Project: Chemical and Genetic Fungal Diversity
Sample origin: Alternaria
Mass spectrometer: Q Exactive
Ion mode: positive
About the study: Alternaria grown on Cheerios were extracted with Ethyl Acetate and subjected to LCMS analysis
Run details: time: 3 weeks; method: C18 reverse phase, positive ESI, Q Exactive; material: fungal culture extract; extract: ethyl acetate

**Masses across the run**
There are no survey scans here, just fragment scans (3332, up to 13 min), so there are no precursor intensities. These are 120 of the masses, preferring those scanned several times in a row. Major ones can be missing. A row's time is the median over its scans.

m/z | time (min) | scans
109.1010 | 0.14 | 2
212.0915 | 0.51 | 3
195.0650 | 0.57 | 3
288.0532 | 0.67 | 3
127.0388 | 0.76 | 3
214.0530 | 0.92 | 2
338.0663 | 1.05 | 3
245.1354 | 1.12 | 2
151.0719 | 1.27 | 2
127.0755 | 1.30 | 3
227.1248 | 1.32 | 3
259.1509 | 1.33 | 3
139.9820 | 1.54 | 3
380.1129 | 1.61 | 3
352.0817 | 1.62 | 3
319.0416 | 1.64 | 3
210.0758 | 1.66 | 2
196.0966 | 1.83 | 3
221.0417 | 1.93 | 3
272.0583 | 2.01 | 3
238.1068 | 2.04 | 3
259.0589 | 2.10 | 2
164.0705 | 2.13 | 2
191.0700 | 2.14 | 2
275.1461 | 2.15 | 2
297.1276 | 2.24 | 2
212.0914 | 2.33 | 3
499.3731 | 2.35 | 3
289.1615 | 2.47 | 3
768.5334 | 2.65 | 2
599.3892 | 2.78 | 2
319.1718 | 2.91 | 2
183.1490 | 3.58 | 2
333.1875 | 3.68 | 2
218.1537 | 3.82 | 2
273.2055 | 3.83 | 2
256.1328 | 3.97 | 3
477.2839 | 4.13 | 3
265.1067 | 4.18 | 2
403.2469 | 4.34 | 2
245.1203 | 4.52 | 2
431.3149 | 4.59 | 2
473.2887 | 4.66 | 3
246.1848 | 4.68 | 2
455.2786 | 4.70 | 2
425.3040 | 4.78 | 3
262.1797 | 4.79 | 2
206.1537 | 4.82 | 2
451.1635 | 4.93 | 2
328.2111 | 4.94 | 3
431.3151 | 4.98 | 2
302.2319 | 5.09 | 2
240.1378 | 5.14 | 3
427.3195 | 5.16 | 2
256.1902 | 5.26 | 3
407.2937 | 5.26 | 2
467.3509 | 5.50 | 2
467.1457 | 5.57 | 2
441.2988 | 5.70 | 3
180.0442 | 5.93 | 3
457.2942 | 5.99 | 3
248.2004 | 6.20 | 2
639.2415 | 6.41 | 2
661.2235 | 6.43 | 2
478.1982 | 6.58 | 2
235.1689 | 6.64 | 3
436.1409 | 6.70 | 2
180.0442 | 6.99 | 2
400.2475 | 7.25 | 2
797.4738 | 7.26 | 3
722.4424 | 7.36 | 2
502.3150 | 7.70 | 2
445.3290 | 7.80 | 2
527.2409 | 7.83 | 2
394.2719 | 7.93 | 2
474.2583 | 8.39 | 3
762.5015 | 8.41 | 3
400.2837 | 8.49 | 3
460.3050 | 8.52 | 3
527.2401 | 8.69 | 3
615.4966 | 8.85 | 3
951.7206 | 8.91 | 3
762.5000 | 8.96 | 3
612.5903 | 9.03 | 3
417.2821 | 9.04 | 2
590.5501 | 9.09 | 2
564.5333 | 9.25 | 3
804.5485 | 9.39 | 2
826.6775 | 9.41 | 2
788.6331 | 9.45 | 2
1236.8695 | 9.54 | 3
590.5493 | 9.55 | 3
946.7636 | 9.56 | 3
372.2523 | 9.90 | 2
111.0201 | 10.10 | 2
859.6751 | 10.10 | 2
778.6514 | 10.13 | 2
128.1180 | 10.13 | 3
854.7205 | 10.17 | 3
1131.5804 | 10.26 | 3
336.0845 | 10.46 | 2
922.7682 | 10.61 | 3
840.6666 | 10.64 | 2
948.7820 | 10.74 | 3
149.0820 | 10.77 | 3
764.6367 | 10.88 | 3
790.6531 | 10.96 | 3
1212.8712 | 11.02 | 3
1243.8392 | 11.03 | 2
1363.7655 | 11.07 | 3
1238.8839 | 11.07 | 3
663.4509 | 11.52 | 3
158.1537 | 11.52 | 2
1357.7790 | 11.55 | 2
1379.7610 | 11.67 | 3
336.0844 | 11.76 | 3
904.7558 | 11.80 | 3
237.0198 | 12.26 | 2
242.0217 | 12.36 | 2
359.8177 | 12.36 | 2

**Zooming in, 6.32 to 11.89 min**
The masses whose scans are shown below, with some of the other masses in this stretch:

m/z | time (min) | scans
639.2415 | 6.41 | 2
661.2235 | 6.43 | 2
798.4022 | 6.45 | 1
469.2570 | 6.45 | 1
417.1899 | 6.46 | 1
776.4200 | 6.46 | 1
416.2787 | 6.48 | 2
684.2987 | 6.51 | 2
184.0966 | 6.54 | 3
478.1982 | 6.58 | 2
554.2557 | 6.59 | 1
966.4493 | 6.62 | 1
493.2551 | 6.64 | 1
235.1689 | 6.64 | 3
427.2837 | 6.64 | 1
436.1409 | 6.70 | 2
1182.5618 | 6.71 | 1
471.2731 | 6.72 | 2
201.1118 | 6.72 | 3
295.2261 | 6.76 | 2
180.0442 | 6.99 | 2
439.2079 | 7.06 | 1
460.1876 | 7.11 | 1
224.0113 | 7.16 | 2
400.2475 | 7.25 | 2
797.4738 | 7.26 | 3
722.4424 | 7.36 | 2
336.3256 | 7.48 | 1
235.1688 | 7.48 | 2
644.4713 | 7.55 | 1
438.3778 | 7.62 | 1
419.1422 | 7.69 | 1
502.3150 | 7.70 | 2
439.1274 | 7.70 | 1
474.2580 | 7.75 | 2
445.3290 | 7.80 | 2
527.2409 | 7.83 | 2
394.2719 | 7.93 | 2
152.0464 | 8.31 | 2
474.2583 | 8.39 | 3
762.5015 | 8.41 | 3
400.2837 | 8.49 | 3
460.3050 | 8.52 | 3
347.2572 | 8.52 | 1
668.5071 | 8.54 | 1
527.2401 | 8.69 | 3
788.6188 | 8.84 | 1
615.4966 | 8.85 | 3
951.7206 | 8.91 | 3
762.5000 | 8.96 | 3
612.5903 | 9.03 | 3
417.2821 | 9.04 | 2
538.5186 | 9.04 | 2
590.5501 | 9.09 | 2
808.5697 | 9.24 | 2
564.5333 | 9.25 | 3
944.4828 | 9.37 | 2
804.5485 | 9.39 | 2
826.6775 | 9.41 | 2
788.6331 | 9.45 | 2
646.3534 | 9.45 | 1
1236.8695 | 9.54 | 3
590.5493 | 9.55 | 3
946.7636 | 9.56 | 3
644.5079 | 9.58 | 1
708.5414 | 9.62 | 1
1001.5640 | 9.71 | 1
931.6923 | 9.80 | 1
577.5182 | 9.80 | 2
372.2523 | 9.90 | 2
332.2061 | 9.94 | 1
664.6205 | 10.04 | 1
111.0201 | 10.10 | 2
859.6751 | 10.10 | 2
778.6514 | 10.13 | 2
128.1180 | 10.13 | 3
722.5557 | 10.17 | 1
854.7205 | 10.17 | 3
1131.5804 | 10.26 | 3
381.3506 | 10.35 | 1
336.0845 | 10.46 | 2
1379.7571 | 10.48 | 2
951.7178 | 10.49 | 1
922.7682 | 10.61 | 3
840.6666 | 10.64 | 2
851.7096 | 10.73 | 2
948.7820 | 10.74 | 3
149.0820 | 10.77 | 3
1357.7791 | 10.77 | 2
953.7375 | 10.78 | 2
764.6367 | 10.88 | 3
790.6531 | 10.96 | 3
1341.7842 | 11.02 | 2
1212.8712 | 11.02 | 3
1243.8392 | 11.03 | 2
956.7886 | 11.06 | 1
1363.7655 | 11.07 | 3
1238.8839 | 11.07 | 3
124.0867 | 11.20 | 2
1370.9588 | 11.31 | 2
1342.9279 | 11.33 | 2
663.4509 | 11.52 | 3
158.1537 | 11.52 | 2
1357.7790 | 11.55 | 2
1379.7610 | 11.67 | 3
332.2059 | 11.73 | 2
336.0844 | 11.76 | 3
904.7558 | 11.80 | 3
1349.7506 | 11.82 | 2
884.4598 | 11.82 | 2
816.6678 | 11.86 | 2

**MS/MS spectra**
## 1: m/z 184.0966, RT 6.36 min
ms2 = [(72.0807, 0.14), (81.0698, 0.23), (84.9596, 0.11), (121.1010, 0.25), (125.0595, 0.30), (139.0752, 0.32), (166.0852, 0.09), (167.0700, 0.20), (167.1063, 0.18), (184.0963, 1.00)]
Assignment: C9H14NO3+; most likely C9H13NO3 as [M+H]+. No structure assigned. (p = 0.91).
Annotated peaks: 72.0807 C4H10N+ | 81.0698 C6H9+ | 125.0595 C7H9O2+ | 139.0752 C8H11O2+ | 166.0852 C9H12NO2+ | 167.0700 C9H11O3+ | 184.0963 precursor
Candidates for C9H13NO3 [M+H]+, with the chance of each: 3-Aipta, CC(=O)C1=C(O)C(C(C)C)NC1=O, p=0.19 | not listed, p=0.81

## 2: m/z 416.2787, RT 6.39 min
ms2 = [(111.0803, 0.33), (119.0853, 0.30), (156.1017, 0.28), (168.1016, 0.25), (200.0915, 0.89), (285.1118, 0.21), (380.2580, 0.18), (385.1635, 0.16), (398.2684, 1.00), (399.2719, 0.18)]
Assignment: C25H38NO4+; most likely C25H37NO4 as [M+H]+. No structure assigned. (p = 0.94).
Annotated peaks: 111.0803 C7H11O+ | 119.0853 C9H11+ | 156.1017 C8H14NO2+ | 168.1016 C9H14NO2+ | 200.0915 C9H14NO4+ | 380.2580 C25H34NO2+ | 398.2684 C25H36NO3+
Candidates for C25H37NO4 [M+H]+, with the chance of each: CC1CC(C)C2C(C=CC(C3(C)OC3C)C2C(=O)C2=C(O)C(C(C)C)N(C)C2=O)C1, p=0.30 | not listed, p=0.70

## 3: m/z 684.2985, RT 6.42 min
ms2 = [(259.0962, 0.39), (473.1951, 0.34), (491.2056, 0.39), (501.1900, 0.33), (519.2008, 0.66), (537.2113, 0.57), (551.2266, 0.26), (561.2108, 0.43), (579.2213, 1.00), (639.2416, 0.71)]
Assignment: Neutral losses: C2H7N to 639.2416.

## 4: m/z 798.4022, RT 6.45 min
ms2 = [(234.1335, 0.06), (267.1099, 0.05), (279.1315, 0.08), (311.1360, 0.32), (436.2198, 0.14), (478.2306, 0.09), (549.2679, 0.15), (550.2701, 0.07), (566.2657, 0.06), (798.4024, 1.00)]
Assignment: C42H57N5NaO9+; most likely C42H57N5O9 as [M+Na]+. No structure assigned. (p = 0.75). Likely class: Peptidomimetics. Another ion of the same compound would help confirm this.
Annotated peaks: 234.1335 C10H20NO5+ | 267.1099 C14H16N2NaO2+ | 279.1315 C12H20N2NaO4+ | 311.1360 C16H20N2NaO3+ | 478.2306 C25H33N3NaO5+ | 798.4024 precursor

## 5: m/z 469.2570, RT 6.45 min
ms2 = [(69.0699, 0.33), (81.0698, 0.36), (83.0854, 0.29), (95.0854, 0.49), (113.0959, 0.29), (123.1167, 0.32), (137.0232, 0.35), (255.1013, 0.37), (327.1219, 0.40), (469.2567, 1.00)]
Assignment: The ion is best explained as C28H37O6+.
Annotated peaks: 69.0699 C5H9+ | 81.0698 C6H9+ | 83.0854 C6H11+ | 95.0854 C7H11+ | 113.0959 C7H13O+ | 123.1167 C9H15+ | 137.0232 C7H5O3+ | 255.1013 C16H15O3+ | 327.1219 C19H19O5+ | 469.2567 precursor

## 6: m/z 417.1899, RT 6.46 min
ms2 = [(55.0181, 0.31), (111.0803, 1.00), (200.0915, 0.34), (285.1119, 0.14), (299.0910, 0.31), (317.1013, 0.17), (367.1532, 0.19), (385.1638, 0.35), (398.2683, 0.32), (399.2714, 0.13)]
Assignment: C23H29O7+; most likely C23H28O7 as [M+H]+. No structure assigned. (p = 0.83).
Annotated peaks: 55.0181 C3H3O+ | 111.0803 C7H11O+ | 285.1119 C17H17O4+ | 299.0910 C17H15O5+ | 317.1013 C17H17O6+ | 367.1532 C22H23O5+ | 385.1638 C22H25O6+

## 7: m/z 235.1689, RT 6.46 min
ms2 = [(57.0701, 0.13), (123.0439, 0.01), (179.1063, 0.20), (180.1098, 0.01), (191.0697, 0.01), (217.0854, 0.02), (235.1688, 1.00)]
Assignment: [M+H]+ of C15H22O2, probably 3,5-Ditert-butyl-4-hydroxybenzaldehyde, CC(C)(C)c1cc(C=O)cc(C(C)(C)C)c1O. (p = 0.88).
Annotated peaks: 57.0701 C4H9+ from *C(C)(C)C | 123.0439 C7H7O2+ | 179.1063 C11H15O2+ from *c1cc(C=O)cc(C(C)(C)C)c1O | 235.1688 precursor
Candidates for C15H22O2 [M+H]+, with the chance of each: 3,5-Ditert-butyl-4-hydroxybenzaldehyde, CC(C)(C)c1cc(C=O)cc(C(C)(C)C)c1O, p=0.88 | 3,5-Di-tert-butylsalicylaldehyde, CC(C)(C)c1cc(C=O)c(O)c(C(C)(C)C)c1, p=0.06 | not listed, p=0.06

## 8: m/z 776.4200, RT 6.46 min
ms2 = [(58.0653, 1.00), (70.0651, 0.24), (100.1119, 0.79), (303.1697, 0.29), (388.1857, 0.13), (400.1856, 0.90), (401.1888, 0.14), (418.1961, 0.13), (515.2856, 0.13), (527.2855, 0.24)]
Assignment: Elutes with scan 4, and together they fit one molecule, C42H57N5O9, as [M+Na]+ there and [M+H]+ here. So this ion is probably C42H58N5O9+.
Annotated peaks: 58.0653 C3H8N+ | 70.0651 C4H8N+ | 100.1119 C6H14N+ | 303.1697 C17H23N2O3+ | 388.1857 C20H26N3O5+ | 400.1856 C21H26N3O5+ | 418.1961 C21H28N3O6+ | 515.2856 C27H39N4O6+ | 527.2855 C28H39N4O6+

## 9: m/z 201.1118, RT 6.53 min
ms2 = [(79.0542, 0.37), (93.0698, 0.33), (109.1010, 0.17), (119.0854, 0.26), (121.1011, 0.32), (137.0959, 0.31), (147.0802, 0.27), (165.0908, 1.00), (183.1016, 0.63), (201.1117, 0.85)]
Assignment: Ion formula C10H17O4+; adduct and structure open. (p = 1.00).
Annotated peaks: 79.0542 C6H7+ | 93.0698 C7H9+ | 109.1010 C8H13+ | 119.0854 C9H11+ | 121.1011 C9H13+ | 137.0959 C9H13O+ | 147.0802 C10H11O+ | 165.0908 C10H13O2+ | 183.1016 C10H15O3+ | 201.1117 precursor

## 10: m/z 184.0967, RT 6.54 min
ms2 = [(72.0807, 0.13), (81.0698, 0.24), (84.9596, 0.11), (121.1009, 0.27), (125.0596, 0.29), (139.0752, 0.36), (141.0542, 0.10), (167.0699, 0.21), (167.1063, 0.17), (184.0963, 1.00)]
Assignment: C9H14NO3+; most likely C9H13NO3 as [M+H]+. No structure assigned. (p = 0.91).
Annotated peaks: 72.0807 C4H10N+ | 81.0698 C6H9+ | 125.0596 C7H9O2+ | 139.0752 C8H11O2+ | 141.0542 C7H9O3+ | 167.0699 C9H11O3+ | 184.0963 precursor
Candidates for C9H13NO3 [M+H]+, with the chance of each: 3-Aipta, CC(=O)C1=C(O)C(C(C)C)NC1=O, p=0.19 | not listed, p=0.81

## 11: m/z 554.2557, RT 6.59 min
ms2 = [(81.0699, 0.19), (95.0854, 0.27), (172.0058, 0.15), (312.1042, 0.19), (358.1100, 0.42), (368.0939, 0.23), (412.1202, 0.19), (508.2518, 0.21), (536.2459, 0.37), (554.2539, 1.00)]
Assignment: Neutral losses: H2O to 536.2459, CH2O2 to 508.2518. Candidate ion formulas, none certain: C31H40NO6S+, score 0.60. If C31H40NO6S+: fragments: 536.2459 C31H38NO5S+, 508.2518 C30H38NO4S+, 412.1202 C22H22NO5S+, 368.0939 C20H18NO4S+, 358.1100 C19H20NO4S+, 312.1042 C18H18NO2S+, 172.0058 C6H6NO3S+, 95.0854 C7H11+, 81.0699 C6H9+.

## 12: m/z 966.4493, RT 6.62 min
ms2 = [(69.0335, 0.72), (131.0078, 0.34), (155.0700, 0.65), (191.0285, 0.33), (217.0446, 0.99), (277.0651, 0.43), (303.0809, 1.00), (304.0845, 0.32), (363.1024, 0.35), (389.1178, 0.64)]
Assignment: Small ions: 155.0700 C8H11O3+, 69.0335 C4H5O+.

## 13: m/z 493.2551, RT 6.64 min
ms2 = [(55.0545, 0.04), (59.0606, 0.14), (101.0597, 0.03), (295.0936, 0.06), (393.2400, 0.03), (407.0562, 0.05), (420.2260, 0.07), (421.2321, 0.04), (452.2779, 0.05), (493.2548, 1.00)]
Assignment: C28H38NaO6+; most likely C28H38O6 as [M+Na]+. No structure assigned.

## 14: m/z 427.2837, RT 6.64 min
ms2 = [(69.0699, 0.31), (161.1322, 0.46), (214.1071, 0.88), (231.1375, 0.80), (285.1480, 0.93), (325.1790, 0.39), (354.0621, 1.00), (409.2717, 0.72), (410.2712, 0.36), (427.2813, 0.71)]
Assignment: Ion formula probably C27H39O4+. (p = 0.81).
Annotated peaks: 69.0699 C5H9+ | 161.1322 C12H17+ | 231.1375 C15H19O2+ | 285.1480 C18H21O3+ | 325.1790 C21H25O3+ | 409.2717 C27H37O3+ | 427.2813 precursor
Candidates for C27H38O4 [M+H]+, with the chance of each: 1-hydroxy-25,27-didehydrovitamin D3 26,23-lactone, C=C1CC(CC(C)C2CCC3C(=CC=C4CC(O)CC(O)C4=C)CCCC32C)OC1=O, p=0.15 | not listed, p=0.85

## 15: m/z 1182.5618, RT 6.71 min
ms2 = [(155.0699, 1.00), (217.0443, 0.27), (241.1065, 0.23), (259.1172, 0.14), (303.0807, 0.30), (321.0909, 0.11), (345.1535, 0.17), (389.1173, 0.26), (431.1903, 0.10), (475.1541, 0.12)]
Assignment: Small ions: 155.0699 C8H11O3+.

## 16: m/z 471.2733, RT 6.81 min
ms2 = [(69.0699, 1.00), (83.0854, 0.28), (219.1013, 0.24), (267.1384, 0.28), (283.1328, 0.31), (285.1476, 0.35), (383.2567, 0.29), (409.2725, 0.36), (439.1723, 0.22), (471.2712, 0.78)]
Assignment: Comes out with scan 13, and together they fit one molecule, C28H38O6, as [M+Na]+ there and [M+H]+ here. The ion is then C28H39O6+.
Annotated peaks: 69.0699 C5H9+ | 83.0854 C6H11+ | 219.1013 C13H15O3+ | 267.1384 C18H19O2+ | 283.1328 C18H19O3+ | 285.1476 C18H21O3+ | 383.2567 C25H35O3+ | 409.2725 C27H37O3+ | 471.2712 precursor

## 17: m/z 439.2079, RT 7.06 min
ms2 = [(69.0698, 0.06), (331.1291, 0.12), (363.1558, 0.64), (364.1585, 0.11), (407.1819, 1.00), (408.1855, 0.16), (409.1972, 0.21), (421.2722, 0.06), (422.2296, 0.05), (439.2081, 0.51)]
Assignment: Ion formula probably C24H32NaO6+. Another ion of the same compound would help confirm this. (p = 0.73).
Annotated peaks: 69.0698 C5H9+ | 363.1558 C21H24NaO4+ | 407.1819 C23H28NaO5+ | 409.1972 C23H30NaO5+ | 439.2081 precursor

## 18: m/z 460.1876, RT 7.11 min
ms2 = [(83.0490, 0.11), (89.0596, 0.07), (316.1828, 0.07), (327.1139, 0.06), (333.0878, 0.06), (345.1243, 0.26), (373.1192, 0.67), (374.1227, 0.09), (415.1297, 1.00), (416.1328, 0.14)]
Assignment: Neutral losses: C2H7N to 415.1297. Small ions: 89.0596 C4H9O2+, 83.0490 C5H7O+. Candidate ion formulas, none certain: C24H31NO6P+, score 0.16.

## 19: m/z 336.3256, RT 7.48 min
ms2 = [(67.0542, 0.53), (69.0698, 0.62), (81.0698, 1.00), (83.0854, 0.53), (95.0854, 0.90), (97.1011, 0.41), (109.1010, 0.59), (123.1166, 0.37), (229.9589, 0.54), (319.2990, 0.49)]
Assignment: Ion formula C22H42NO+; adduct and structure open. (p = 0.99).
Annotated peaks: 67.0542 C5H7+ | 69.0698 C5H9+ | 81.0698 C6H9+ | 83.0854 C6H11+ | 95.0854 C7H11+ | 97.1011 C7H13+ | 109.1010 C8H13+ | 123.1166 C9H15+ | 319.2990 C22H39O+

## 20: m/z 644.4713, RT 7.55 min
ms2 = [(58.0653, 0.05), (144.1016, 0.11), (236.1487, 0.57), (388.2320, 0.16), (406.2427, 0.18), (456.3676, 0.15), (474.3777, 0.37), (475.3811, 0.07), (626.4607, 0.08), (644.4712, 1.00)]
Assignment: Ion formula probably C35H66NO9+.
Annotated peaks: 58.0653 C3H8N+ | 144.1016 C7H14NO2+ | 236.1487 C10H22NO5+ | 388.2320 C19H34NO7+ | 406.2427 C19H36NO8+ | 456.3676 C26H50NO5+ | 474.3777 C26H52NO6+ | 626.4607 C35H64NO8+ | 644.4712 precursor

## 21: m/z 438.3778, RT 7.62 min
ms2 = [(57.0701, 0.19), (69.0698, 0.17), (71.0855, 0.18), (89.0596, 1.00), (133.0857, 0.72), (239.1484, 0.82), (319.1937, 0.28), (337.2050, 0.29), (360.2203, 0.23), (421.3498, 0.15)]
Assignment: C23H52NO6+; most likely C23H48O6 as [M+NH4]+. No structure assigned. (p = 0.93). Likely class: Organooxygen compounds.
Annotated peaks: 57.0701 C4H9+ | 69.0698 C5H9+ | 71.0855 C5H11+ | 239.1484 C10H23O6+
Candidates for C23H48O6 [M+NH4]+, with the chance of each: 2-[2-[2-[2-(2-tridecoxyethoxy)ethoxy]ethoxy]ethoxy]ethanol, CCCCCCCCCCCCCOCCOCCOCCOCCOCCO, p=0.14 | CCCCCCCCCCCC(C)OCCOCCOCCOCCOCCO (in silico), p=0.09 | CCCCCCCC(CCCCC)OCCOCCOCCOCCOCCO, p=0.03 | not listed, p=0.74

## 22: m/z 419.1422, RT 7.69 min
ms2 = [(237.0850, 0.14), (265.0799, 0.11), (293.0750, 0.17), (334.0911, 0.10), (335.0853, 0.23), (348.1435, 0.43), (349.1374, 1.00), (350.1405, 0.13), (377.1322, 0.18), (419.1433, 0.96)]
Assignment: Neutral losses: C2H2O to 377.1322.

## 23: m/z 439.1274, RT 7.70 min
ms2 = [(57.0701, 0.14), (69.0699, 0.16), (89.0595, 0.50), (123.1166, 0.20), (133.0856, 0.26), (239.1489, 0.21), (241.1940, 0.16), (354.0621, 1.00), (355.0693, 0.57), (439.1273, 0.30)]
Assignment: Ion formula probably C23H25ClNaO5+. (p = 0.83).
Annotated peaks: 57.0701 C4H9+ | 69.0699 C5H9+ | 123.1166 C9H15+ | 354.0621 C18H16ClNaO4+• | 355.0693 C18H17ClNaO4+ | 439.1273 precursor

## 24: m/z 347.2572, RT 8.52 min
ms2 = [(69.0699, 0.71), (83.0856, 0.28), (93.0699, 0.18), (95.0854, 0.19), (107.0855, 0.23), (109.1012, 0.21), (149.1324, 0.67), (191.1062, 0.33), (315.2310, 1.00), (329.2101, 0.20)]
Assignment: Ion formula C22H35O3+; adduct and structure open. (p = 1.00).
Annotated peaks: 69.0699 C5H9+ | 83.0856 C6H11+ | 93.0699 C7H9+ | 95.0854 C7H11+ | 107.0855 C8H11+ | 109.1012 C8H13+ | 149.1324 C11H17+ | 191.1062 C12H15O2+ | 315.2310 C21H31O2+

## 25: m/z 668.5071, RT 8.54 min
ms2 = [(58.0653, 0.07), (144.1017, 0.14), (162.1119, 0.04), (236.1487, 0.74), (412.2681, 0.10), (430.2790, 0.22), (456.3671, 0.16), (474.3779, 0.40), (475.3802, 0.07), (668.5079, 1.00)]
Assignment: Ion formula probably C38H70NO8+. A better scan would help confirm this. (p = 0.80).
Annotated peaks: 58.0653 C3H8N+ | 144.1017 C7H14NO2+ | 162.1119 C7H16NO3+ | 236.1487 C10H22NO5+ | 412.2681 C22H38NO6+ | 430.2790 C22H40NO7+ | 456.3671 C26H50NO5+ | 474.3779 C26H52NO6+ | 668.5079 precursor

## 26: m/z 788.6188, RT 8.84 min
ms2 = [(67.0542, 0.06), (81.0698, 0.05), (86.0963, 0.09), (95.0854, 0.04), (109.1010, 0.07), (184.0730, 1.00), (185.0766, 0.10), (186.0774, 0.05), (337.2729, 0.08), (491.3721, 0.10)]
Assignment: Lipid PC 36:1 (C44H86NO8P, [M+H]+); chains and positions are not fixed. (p = 0.92).
Annotated peaks: 67.0542 C5H7+ | 81.0698 C6H9+ | 86.0963 C5H12N+ | 109.1010 C8H13+ | 184.0730 C5H15NO4P+ | 337.2729 C21H37O3+

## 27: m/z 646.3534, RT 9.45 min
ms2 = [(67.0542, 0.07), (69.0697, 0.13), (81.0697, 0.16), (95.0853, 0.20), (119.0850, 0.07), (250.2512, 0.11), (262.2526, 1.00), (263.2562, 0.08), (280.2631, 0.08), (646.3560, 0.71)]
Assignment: Small ions: 119.0850 C9H11+, 95.0853 C7H11+, 81.0697 C6H9+, 69.0697 C5H9+, 67.0542 C5H7+.

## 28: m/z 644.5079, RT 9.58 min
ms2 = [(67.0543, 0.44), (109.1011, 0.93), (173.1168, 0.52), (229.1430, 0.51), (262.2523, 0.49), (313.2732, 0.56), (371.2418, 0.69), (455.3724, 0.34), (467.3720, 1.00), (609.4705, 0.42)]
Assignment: Ion formula C36H70NO8+; adduct and structure open. (p = 0.99).
Annotated peaks: 67.0543 C5H7+ | 109.1011 C8H13+ | 173.1168 C9H17O3+ | 229.1430 C12H21O4+ | 262.2523 C18H32N+ | 313.2732 C19H37O3+ | 371.2418 C20H35O6+ | 455.3724 C27H51O5+ | 467.3720 C28H51O5+ | 609.4705 C36H65O7+

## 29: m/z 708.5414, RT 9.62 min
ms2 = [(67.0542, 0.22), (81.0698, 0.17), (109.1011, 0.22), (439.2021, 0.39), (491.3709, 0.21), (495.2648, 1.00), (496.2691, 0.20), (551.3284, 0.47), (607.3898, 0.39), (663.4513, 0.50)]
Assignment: Ion formula C41H74NO8+; adduct and structure open. A better scan would help confirm this. Some main peaks are unassigned, so the spectrum may be mixed.

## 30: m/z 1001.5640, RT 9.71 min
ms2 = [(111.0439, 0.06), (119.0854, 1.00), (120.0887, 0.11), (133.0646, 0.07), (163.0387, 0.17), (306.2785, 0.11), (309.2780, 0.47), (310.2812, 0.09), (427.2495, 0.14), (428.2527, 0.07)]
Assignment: Small ions: 119.0854 C9H11+, 111.0439 C6H7O2+.

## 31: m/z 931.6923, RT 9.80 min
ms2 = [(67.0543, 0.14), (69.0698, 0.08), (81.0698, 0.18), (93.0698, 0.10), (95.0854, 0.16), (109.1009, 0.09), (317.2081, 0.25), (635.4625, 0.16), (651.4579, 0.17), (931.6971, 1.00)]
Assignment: Small ions: 109.1009 C8H13+, 95.0854 C7H11+, 93.0698 C7H9+, 81.0698 C6H9+, 69.0698 C5H9+, 67.0543 C5H7+.

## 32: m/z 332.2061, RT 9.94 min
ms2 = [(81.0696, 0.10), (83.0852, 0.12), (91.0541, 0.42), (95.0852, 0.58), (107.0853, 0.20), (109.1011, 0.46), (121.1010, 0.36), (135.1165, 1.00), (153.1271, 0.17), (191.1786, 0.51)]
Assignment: Ion formula probably C16H30NO6+. (p = 0.60).
Annotated peaks: 81.0696 C6H9+ | 83.0852 C6H11+ | 91.0541 C7H7+ | 95.0852 C7H11+ | 107.0853 C8H11+ | 109.1011 C8H13+ | 121.1010 C9H13+ | 135.1165 C10H15+ | 153.1271 C10H17O+ | 191.1786 C14H23+

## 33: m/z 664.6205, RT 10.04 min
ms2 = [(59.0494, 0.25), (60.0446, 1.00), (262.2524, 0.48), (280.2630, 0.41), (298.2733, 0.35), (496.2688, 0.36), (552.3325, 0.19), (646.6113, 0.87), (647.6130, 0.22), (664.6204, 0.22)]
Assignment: C42H82NO4+; most likely C42H81NO4 as [M+H]+. No structure assigned. (p = 0.90).
Annotated peaks: 59.0494 C3H7O+ | 60.0446 C2H6NO+ | 262.2524 C18H32N+ | 280.2630 C18H34NO+ | 298.2733 C18H36NO2+ | 646.6113 C42H80NO3+ | 664.6204 precursor

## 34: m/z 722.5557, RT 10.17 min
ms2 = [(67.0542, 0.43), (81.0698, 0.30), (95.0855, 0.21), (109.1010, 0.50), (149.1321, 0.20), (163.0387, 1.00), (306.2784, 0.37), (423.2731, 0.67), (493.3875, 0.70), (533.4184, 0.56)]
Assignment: Ion formula C42H76NO8+; adduct and structure open. (p = 0.93). Likely class: Glycerolipids.
Annotated peaks: 67.0542 C5H7+ | 81.0698 C6H9+ | 95.0855 C7H11+ | 109.1010 C8H13+ | 149.1321 C11H17+ | 163.0387 C9H7O3+ | 306.2784 C20H36NO+ | 423.2731 C24H39O6+ | 493.3875 C30H53O5+ | 533.4184 C33H57O5+

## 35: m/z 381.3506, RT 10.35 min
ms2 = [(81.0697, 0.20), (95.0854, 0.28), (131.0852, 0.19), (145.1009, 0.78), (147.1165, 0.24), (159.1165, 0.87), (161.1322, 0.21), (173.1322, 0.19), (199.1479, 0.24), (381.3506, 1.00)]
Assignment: Ion formula C28H45+; adduct and structure open. (p = 0.97).
Annotated peaks: 81.0697 C6H9+ | 95.0854 C7H11+ | 131.0852 C10H11+ | 145.1009 C11H13+ | 147.1165 C11H15+ | 159.1165 C12H15+ | 161.1322 C12H17+ | 173.1322 C13H17+ | 199.1479 C15H19+ | 381.3506 precursor

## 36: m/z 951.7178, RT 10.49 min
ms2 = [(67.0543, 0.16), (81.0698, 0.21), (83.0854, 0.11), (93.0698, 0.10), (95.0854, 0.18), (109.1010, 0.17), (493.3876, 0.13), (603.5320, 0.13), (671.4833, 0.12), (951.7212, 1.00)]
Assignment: Small ions: 109.1010 C8H13+, 95.0854 C7H11+, 93.0698 C7H9+, 83.0854 C6H11+, 81.0698 C6H9+, 67.0543 C5H7+.

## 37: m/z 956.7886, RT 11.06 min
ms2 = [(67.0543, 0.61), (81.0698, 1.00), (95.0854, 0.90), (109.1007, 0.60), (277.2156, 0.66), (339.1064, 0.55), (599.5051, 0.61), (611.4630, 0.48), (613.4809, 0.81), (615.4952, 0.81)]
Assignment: Ion formula C57H107NNaO8+; adduct and structure open. Another ion of the same compound would help confirm this. (p = 0.92).
Annotated peaks: 67.0543 C5H7+ | 81.0698 C6H9+ | 95.0854 C7H11+ | 109.1007 C8H13+ | 277.2156 C18H29O2+ | 611.4630 C37H64NaO5+ | 613.4809 C37H66NaO5+

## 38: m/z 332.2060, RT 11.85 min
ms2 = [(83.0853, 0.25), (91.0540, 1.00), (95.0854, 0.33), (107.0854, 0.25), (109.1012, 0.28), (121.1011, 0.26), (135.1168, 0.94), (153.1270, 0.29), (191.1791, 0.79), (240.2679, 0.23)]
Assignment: Ion formula probably C16H30NO6+. (p = 0.60).
Annotated peaks: 83.0853 C6H11+ | 91.0540 C7H7+ | 95.0854 C7H11+ | 107.0854 C8H11+ | 109.1012 C8H13+ | 121.1011 C9H13+ | 135.1168 C10H15+ | 153.1270 C10H17O+ | 191.1791 C14H23+

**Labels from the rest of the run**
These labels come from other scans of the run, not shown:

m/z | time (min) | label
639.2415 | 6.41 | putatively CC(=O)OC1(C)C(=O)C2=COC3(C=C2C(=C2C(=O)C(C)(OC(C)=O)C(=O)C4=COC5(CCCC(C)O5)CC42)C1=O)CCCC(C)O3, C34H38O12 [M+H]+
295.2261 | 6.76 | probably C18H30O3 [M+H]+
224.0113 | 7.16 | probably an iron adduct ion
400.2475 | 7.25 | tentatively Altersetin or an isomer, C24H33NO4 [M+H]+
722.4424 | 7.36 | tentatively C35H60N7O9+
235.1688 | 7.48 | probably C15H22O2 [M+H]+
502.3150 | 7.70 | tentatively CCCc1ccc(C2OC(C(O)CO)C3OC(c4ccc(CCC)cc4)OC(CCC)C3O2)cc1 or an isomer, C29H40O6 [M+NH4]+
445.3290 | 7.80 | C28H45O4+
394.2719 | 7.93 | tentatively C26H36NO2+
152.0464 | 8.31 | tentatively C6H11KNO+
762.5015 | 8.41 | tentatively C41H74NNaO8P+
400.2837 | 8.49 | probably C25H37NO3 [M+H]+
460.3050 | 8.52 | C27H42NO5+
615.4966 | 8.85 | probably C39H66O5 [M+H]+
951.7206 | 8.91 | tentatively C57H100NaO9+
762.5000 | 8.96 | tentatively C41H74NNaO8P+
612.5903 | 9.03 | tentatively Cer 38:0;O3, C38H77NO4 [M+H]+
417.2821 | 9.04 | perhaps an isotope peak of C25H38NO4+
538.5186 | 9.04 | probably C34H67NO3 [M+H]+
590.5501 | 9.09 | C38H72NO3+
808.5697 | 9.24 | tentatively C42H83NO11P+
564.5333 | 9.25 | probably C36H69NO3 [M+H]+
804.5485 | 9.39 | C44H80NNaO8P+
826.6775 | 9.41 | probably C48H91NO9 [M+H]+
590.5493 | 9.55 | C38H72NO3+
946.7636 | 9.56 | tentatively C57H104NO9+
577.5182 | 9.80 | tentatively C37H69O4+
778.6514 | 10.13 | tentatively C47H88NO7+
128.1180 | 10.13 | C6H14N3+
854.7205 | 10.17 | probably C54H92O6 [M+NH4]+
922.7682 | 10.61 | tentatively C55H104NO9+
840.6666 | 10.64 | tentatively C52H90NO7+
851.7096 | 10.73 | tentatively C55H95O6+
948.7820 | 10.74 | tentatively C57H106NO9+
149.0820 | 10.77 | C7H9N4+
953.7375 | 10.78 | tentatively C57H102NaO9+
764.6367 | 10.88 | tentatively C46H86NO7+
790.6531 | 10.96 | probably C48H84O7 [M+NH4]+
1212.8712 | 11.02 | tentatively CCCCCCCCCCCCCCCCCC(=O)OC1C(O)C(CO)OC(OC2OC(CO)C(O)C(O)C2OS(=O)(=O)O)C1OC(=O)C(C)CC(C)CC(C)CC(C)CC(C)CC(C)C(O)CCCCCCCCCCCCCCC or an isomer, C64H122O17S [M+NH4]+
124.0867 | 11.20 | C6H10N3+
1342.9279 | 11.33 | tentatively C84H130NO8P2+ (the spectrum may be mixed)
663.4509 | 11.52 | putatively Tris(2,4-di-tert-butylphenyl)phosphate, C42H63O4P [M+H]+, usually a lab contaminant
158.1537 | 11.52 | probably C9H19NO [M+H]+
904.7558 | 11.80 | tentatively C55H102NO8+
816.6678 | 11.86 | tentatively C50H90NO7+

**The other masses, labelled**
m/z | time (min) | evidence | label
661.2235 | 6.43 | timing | probably [M+Na]+ of the molecule that gives 639.2415 (C34H38O12)
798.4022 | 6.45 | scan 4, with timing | probably [M+Na]+ of the molecule that gives 776.4200 (C42H57N5O9)
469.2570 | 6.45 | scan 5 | C28H37O6+
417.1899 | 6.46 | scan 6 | probably C23H28O7 [M+H]+
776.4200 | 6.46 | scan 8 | probably C42H57N5O9 [M+H]+
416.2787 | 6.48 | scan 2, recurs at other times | probably C25H37NO4 [M+H]+ (perhaps background, or a peak's tail)
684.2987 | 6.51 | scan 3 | unknown
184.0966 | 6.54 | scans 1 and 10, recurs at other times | probably C9H13NO3 [M+H]+ (perhaps background, or a peak's tail)
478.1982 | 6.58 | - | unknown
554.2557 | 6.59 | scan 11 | unknown
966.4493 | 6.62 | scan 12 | unknown
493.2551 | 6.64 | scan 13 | probably C28H38O6 [M+Na]+
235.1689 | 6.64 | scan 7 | likely 3,5-Ditert-butyl-4-hydroxybenzaldehyde, C15H22O2 [M+H]+, usually a lab contaminant
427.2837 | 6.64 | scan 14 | tentatively C27H39O4+
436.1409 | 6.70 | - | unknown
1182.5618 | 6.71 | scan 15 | unknown
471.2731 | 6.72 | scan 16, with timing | probably [M+H]+ of the molecule that gives 493.2551 (C28H38O6)
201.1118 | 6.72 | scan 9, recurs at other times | C10H17O4+ (perhaps background, or a peak's tail)
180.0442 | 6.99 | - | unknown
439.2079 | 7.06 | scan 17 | tentatively C24H32NaO6+
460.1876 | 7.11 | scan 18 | unknown
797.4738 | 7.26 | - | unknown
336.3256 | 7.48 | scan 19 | C22H42NO+
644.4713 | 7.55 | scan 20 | tentatively C35H66NO9+
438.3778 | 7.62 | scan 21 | probably C23H48O6 [M+NH4]+
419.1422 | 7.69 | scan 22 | unknown
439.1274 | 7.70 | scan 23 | tentatively C23H25ClNaO5+
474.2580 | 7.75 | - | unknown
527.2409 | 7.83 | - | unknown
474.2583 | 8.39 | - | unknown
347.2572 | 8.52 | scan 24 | C22H35O3+
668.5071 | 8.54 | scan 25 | tentatively C38H70NO8+
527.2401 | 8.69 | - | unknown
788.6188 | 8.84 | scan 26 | PC 36:1, C44H86NO8P [M+H]+
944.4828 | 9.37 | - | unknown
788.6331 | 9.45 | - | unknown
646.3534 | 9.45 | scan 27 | unknown
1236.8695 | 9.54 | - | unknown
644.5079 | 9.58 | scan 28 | C36H70NO8+
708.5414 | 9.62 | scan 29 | probably C41H74NO8+ (the spectrum may be mixed)
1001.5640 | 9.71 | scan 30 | unknown
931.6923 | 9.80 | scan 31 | unknown
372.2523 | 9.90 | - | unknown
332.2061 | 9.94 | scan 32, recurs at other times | tentatively C16H30NO6+ (perhaps background, or a peak's tail)
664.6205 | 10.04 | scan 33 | probably C42H81NO4 [M+H]+
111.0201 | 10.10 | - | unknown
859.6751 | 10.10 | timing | probably [M+Na]+ of the molecule that gives 854.7205 (C54H92O6)
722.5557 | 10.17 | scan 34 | C42H76NO8+
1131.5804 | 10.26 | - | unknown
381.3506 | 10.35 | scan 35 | C28H45+
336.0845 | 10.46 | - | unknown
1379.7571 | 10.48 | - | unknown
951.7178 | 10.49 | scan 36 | unknown
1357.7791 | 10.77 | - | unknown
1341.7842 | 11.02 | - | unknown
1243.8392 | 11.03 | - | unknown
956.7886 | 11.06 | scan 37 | probably C57H107NNaO8+
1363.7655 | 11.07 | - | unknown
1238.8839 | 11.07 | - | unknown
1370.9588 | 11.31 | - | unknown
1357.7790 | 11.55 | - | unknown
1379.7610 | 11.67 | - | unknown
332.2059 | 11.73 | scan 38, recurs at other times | tentatively C16H30NO6+ (perhaps background, or a peak's tail)
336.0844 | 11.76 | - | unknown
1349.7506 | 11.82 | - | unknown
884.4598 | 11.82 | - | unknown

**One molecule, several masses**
- At 6.41 min, 2 masses probably come from one molecule, putatively CC(=O)OC1(C)C(=O)C2=COC3(C=C2C(=C2C(=O)C(C)(OC(C)=O)C(=O)C4=COC5(CCCC(C)O5)CC42)C1=O)CCCC(C)O3 (C34H38O12): 639.2415 [M+H]+ and 661.2235 [M+Na]+.
- At 6.46 min, 2 masses probably come from one molecule, C42H57N5O9: 776.4200 [M+H]+ and 798.4022 [M+Na]+.
- At 6.64 min, 2 masses probably come from one molecule, C28H38O6: 493.2551 [M+Na]+ and 471.2731 [M+H]+.
- At 10.17 min, 2 masses probably come from one molecule, C54H92O6: 854.7205 [M+NH4]+ and 859.6751 [M+Na]+.